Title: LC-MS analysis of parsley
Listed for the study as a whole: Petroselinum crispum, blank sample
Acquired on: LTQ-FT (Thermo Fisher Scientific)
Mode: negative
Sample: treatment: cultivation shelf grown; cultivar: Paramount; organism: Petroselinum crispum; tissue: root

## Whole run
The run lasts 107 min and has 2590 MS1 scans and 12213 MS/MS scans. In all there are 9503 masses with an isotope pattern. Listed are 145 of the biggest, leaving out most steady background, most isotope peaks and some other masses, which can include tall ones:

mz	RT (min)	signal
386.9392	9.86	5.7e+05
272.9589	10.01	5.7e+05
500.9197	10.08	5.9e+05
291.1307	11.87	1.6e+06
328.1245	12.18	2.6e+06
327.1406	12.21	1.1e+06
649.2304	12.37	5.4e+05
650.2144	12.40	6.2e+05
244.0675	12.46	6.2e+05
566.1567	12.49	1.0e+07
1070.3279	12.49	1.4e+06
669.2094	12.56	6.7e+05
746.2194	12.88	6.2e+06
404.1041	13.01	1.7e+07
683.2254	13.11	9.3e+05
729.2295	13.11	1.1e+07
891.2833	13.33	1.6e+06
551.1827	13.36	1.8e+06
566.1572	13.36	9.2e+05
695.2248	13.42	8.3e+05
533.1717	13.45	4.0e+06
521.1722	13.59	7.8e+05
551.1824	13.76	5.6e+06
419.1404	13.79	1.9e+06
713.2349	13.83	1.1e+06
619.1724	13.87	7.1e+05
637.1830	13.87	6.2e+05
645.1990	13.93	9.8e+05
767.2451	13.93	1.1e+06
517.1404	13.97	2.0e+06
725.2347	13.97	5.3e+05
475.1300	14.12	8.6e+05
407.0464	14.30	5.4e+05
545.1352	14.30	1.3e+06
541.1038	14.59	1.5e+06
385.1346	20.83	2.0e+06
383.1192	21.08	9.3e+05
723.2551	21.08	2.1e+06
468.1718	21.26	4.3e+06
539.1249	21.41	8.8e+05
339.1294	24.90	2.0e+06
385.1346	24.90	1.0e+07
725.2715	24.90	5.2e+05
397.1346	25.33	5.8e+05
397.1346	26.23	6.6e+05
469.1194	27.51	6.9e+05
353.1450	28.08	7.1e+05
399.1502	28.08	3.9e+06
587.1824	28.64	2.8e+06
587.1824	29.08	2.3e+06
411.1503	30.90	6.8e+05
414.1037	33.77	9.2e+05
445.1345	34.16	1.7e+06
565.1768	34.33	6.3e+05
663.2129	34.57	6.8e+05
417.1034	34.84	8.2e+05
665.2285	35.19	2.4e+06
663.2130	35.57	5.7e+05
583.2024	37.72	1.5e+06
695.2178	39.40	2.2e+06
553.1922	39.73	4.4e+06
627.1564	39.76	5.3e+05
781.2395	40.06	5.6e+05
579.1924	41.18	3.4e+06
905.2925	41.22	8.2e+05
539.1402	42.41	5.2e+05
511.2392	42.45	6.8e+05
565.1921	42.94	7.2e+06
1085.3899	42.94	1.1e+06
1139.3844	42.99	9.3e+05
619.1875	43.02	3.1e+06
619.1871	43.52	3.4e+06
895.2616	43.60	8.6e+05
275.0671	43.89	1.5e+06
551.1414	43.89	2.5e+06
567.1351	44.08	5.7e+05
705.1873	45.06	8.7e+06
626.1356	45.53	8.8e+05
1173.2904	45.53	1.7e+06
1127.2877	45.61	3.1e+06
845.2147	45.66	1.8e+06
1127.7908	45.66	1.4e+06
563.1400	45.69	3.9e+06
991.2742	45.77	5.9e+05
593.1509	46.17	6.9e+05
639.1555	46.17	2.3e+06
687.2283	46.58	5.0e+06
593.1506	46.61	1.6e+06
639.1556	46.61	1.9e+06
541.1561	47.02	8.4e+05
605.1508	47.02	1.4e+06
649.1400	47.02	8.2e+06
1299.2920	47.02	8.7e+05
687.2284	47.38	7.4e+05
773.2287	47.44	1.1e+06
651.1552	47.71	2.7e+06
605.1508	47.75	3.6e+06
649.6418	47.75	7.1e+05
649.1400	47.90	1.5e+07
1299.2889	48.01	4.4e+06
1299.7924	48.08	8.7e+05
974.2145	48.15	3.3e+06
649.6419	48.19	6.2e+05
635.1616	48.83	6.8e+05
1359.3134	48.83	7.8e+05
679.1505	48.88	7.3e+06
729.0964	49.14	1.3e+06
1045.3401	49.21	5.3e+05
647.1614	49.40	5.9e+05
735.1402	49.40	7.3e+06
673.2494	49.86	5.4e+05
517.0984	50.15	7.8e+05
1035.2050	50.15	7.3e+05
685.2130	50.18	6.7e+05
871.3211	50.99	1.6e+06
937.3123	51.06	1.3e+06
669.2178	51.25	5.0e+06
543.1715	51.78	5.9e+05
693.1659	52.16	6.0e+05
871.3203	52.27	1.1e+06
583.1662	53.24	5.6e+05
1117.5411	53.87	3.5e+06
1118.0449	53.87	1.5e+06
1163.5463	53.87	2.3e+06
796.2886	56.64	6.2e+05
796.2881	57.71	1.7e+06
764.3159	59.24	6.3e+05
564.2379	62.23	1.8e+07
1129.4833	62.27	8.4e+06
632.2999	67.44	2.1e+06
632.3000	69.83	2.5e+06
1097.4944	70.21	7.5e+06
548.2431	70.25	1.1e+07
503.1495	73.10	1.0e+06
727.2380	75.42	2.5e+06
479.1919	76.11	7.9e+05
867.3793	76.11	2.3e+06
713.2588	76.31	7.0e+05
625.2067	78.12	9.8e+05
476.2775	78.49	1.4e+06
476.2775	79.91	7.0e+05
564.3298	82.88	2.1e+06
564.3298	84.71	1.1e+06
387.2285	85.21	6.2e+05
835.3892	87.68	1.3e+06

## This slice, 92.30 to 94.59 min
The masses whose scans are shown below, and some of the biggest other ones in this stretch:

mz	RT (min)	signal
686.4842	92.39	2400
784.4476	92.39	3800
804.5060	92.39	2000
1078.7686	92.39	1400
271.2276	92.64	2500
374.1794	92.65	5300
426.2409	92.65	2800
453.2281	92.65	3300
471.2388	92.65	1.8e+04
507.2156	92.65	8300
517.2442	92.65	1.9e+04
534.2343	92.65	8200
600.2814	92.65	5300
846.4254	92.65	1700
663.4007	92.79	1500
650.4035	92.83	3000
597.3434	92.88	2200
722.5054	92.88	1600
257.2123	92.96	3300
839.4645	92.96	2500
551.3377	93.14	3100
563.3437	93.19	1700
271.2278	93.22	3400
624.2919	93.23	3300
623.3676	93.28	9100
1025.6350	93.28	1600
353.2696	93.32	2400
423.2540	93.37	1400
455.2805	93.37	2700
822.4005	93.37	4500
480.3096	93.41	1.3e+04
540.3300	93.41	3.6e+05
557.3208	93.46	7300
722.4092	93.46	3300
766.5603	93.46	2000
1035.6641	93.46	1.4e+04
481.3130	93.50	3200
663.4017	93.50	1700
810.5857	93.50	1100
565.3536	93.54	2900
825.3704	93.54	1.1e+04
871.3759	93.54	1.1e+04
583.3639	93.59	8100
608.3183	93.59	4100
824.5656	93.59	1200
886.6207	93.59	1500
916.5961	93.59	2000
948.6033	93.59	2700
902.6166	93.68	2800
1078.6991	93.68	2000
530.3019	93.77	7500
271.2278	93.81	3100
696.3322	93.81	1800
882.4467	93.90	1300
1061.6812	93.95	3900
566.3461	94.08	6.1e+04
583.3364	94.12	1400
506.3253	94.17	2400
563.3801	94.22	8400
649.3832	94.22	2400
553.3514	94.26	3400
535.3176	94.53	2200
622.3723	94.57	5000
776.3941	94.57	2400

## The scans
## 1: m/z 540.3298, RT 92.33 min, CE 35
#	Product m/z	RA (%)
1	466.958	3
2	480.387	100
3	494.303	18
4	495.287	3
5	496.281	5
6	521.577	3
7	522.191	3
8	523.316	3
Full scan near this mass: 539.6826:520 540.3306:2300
The ion is C25H51NO9P-. A better scan would help confirm this. Much of the strong signal is not assigned to this ion.

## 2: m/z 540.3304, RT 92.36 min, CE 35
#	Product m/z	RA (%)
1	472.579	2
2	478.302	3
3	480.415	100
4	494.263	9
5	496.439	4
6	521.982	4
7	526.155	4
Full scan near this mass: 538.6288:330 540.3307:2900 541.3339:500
The ion is C25H51NO9P-. A better scan would help confirm this. Much of the strong signal is not assigned to this ion.

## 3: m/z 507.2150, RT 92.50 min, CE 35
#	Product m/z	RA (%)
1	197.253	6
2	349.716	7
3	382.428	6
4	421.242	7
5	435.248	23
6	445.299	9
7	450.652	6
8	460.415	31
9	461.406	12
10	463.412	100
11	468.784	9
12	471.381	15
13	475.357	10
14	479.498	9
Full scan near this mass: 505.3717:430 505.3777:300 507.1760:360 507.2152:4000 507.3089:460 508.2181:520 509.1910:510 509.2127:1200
Ion formula probably C27H36ClO7-. This ion alone may not settle the call. Much of the strong signal is not assigned to this ion.

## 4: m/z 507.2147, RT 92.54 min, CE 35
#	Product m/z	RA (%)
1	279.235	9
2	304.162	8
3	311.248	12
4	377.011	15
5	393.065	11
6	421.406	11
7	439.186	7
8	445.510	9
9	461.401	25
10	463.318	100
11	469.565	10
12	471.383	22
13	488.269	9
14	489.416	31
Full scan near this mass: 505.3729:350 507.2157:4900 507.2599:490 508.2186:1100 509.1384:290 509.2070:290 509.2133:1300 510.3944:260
Ion formula probably C27H36ClO7-. This ion alone may not settle the call. Much of the strong signal is not assigned to this ion.

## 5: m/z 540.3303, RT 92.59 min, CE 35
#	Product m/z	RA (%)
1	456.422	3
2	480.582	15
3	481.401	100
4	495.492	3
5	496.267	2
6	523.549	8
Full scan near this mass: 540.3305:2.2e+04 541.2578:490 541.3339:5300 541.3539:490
Ion formula probably C25H51NO9P-. Much of the strong signal is not assigned to this ion.

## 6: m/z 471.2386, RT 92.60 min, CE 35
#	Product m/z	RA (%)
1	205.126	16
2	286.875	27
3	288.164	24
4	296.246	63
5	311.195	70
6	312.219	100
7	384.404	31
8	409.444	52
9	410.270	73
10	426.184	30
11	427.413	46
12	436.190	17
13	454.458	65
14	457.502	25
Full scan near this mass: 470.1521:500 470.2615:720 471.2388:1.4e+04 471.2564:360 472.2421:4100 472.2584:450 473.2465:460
Comes out with scan 3, and together they fit one molecule, C27H36O7, as [M+Cl]- there and [M-H]- here. That would make the ion C27H35O7-.

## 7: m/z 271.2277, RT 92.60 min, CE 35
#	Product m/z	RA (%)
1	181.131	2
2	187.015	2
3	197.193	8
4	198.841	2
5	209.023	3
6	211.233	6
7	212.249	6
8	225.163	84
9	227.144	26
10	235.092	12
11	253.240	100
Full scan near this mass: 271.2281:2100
Ion formula probably C16H31O3-. Much of the strong signal is not assigned to this ion.

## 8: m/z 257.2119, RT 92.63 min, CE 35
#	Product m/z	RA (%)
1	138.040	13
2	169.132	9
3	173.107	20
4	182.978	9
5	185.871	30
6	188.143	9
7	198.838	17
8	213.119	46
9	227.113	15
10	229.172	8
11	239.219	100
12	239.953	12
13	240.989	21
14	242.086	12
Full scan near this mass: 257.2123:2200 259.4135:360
Ion formula probably C15H29O3-. Much of the strong signal is not assigned to this ion.

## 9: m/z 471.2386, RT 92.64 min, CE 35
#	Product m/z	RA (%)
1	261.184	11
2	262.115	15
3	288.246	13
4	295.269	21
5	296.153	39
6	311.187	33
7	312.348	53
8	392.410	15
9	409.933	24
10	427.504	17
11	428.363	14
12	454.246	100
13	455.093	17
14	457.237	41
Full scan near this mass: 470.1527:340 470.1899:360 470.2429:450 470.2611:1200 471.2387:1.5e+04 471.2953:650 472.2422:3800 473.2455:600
Appears at about the same time as scan 3, and together they fit one molecule, C27H36O7, as [M+Cl]- there and [M-H]- here. The ion is then C27H35O7-.

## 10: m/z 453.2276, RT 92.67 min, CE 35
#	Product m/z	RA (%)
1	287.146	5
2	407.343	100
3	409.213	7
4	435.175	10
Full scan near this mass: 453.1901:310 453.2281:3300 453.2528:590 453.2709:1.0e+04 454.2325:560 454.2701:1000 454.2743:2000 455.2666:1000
Ion formula probably C27H33O6-. This ion alone may not settle the call. Much of the strong signal is not assigned to this ion. The spectrum may be mixed.

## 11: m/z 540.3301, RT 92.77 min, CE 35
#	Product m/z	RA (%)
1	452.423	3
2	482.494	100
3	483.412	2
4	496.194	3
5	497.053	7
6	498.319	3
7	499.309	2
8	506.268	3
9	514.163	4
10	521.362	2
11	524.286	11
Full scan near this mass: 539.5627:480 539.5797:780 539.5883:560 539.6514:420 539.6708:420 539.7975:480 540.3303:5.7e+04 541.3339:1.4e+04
The ion is C25H51NO9P-. A better scan would help confirm this. Much of the strong signal is not assigned to this ion.

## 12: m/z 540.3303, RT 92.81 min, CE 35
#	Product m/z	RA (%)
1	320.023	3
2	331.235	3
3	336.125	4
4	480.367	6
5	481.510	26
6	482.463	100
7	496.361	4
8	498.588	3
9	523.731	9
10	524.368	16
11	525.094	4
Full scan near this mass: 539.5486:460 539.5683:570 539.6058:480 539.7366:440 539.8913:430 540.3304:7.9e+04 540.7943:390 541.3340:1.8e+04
Ion formula probably C25H51NO9P-. Much of the strong signal is not assigned to this ion.

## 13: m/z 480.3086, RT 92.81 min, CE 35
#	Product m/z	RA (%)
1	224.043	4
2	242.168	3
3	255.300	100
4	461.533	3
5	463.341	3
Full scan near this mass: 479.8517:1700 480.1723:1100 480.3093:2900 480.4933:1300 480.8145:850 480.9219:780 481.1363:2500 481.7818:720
Ion formula probably C23H47NO7P-. This ion alone may not settle the call. Much of the strong signal is not assigned to this ion. The spectrum may be mixed.

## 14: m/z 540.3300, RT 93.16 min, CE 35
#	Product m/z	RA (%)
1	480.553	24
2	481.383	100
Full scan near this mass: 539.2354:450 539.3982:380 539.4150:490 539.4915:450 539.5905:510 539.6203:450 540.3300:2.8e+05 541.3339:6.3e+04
Ion formula probably C25H51NO9P-. A better scan would help confirm this. Much of the strong signal is not assigned to this ion.

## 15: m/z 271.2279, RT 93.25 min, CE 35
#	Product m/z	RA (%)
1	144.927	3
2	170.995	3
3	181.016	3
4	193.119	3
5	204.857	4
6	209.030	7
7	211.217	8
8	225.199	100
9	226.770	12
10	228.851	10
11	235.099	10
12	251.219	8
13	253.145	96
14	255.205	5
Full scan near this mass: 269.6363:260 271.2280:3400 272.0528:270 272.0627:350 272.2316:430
Ion formula probably C16H31O3-. Much of the strong signal is not assigned to this ion.

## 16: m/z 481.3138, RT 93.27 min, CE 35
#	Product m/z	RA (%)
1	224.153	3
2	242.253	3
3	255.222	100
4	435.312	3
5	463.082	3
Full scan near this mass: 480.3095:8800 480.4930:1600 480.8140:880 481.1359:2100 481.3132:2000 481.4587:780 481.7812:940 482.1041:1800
Ion formula probably C23H47NO7P-. The selected precursor is its M+1 isotope peak. The spectrum may be mixed.

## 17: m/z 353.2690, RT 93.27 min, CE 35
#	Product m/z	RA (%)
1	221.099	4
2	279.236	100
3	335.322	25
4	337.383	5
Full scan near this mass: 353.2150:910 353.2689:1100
Ion formula probably C21H37O4-. Much of the strong signal is not assigned to this ion.

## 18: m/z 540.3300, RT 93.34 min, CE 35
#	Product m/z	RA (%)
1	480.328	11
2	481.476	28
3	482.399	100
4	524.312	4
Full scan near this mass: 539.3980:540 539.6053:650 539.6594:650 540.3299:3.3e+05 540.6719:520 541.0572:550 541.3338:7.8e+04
Ion formula probably C25H51NO9P-. A better scan would help confirm this. Much of the strong signal is not assigned to this ion.

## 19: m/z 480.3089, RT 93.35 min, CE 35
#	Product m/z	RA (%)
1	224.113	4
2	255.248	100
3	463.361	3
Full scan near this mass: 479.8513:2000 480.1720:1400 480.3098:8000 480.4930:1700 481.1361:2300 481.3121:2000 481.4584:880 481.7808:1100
Ion formula probably C23H47NO7P-. A better scan would help confirm this. Much of the strong signal is not assigned to this ion.

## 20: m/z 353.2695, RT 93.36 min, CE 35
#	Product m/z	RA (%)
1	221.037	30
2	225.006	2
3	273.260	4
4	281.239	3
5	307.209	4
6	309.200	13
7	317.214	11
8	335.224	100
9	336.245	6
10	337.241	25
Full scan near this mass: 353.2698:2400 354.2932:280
Ion formula probably C21H37O4-. A better scan would help confirm this. Much of the strong signal is not assigned to this ion.

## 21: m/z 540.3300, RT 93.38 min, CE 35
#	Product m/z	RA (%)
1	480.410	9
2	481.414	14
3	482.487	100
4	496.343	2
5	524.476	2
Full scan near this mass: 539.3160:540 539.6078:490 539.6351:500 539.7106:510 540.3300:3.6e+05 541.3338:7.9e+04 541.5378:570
Ion formula probably C25H51NO9P-. Much of the strong signal is not assigned to this ion.

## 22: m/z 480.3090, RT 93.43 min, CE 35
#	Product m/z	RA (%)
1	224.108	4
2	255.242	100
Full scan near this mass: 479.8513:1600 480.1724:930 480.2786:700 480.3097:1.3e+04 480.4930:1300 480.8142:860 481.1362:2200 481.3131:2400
Ion formula probably C25H42N3O6-. A better scan would help confirm this.

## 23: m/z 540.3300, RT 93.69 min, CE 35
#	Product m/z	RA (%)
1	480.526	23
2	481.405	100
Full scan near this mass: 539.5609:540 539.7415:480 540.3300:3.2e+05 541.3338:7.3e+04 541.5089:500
Ion formula probably C25H51NO9P-. A better scan would help confirm this. Much of the strong signal is not assigned to this ion.

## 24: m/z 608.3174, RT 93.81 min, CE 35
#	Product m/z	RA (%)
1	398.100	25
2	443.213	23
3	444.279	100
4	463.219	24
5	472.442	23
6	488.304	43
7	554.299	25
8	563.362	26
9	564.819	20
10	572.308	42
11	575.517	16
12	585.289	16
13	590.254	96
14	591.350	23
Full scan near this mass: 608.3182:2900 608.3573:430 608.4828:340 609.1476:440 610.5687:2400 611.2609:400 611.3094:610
Ion formula probably C26H52NNaO11P-. This ion alone may not settle the call. Much of the strong signal is not assigned to this ion.

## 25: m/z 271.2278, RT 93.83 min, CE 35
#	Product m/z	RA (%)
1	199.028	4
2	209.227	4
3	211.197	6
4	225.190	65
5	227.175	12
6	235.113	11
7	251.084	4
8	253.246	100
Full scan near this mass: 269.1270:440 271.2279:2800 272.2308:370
Ion formula probably C16H31O3-. Much of the strong signal is not assigned to this ion.

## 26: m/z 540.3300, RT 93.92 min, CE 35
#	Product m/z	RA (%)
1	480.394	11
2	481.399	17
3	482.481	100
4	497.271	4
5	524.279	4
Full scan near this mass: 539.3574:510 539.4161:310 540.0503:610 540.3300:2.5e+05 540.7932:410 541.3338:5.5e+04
Ion formula probably C25H51NO9P-. A better scan would help confirm this. Much of the strong signal is not assigned to this ion.

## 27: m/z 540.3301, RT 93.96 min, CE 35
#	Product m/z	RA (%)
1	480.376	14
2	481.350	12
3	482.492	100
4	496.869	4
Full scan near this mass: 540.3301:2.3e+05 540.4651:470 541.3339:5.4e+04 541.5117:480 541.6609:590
Ion formula probably C25H51NO9P-. Much of the strong signal is not assigned to this ion.

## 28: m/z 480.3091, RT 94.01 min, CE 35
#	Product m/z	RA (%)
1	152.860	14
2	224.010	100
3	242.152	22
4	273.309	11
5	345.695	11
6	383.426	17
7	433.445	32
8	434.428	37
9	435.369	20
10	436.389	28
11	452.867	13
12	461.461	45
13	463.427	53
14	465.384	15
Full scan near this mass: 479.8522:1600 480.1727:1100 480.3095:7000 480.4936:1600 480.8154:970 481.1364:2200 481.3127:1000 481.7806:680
Ion formula probably C23H47NO7P-. This ion alone may not settle the call. Much of the strong signal is not assigned to this ion.

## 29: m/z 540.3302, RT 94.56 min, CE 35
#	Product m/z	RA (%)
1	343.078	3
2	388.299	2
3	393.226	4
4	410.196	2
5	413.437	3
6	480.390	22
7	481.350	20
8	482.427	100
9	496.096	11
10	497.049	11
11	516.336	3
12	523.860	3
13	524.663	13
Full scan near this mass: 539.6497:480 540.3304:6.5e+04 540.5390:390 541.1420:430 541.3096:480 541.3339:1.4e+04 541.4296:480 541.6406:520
Ion formula probably C25H51NO9P-. Much of the strong signal is not assigned to this ion.

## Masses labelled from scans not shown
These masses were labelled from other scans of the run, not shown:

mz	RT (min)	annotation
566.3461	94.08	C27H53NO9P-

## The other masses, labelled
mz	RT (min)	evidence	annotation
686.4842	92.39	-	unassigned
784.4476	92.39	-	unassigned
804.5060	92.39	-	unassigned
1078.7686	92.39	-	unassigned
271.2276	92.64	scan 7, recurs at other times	tentatively C16H31O3- (the spectrum may be mixed) (perhaps background, or a peak's tail)
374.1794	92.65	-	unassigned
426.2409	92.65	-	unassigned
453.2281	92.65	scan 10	tentatively C27H33O6- (the spectrum may be mixed)
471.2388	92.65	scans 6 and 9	tentatively C27H35O7- (the spectrum may be mixed), which with 517.2442, 507.2156 and 534.2343 fits [M-H]- of C27H36O7
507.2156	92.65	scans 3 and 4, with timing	probably [M+Cl]- of the molecule that gives 471.2388 (tentatively C27H36O7)
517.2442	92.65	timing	probably [M+HCOO]- of the molecule that gives 471.2388 (tentatively C27H36O7)
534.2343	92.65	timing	probably [M+NO3]- of the molecule that gives 471.2388 (tentatively C27H36O7)
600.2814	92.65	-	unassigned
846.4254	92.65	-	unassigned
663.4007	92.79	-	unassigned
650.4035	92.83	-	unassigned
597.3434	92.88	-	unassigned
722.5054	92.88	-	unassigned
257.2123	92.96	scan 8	tentatively C15H29O3- (the spectrum may be mixed)
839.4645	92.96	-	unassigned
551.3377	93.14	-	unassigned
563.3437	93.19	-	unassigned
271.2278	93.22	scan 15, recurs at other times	tentatively C16H31O3- (the spectrum may be mixed) (perhaps background, or a peak's tail)
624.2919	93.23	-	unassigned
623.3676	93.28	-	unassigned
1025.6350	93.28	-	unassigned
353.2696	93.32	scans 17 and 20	tentatively C21H37O4- (the spectrum may be mixed)
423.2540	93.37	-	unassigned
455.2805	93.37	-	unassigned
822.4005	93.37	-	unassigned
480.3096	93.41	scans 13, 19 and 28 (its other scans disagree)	tentatively C23H47NO7P- (the spectrum may be mixed)
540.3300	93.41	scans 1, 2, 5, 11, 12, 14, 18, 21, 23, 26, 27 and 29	probably C25H51NO9P- (the spectrum may be mixed)
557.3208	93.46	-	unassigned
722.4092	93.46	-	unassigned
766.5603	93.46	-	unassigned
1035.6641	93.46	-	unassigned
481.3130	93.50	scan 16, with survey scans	probably an isotope peak of 480.3096
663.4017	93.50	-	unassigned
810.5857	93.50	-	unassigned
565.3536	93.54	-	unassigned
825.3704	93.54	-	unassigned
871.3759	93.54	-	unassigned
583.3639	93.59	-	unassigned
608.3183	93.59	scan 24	tentatively C26H52NNaO11P- (the spectrum may be mixed)
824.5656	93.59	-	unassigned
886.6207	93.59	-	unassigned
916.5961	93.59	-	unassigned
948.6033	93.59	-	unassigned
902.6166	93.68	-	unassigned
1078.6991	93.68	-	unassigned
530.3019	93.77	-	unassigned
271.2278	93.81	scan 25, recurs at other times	tentatively C16H31O3- (the spectrum may be mixed) (perhaps background, or a peak's tail)
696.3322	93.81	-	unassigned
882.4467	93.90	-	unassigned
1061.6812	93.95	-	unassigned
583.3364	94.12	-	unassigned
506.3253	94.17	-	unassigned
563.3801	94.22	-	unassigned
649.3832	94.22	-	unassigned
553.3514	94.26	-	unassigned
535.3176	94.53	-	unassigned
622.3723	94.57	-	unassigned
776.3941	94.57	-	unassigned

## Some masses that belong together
- At 92.65 min, 4 masses probably come from one molecule, C27H36O7: 471.2388 [M-H]-, 517.2442 [M+HCOO]-, 507.2156 [M+Cl]- and 534.2343 [M+NO3]-.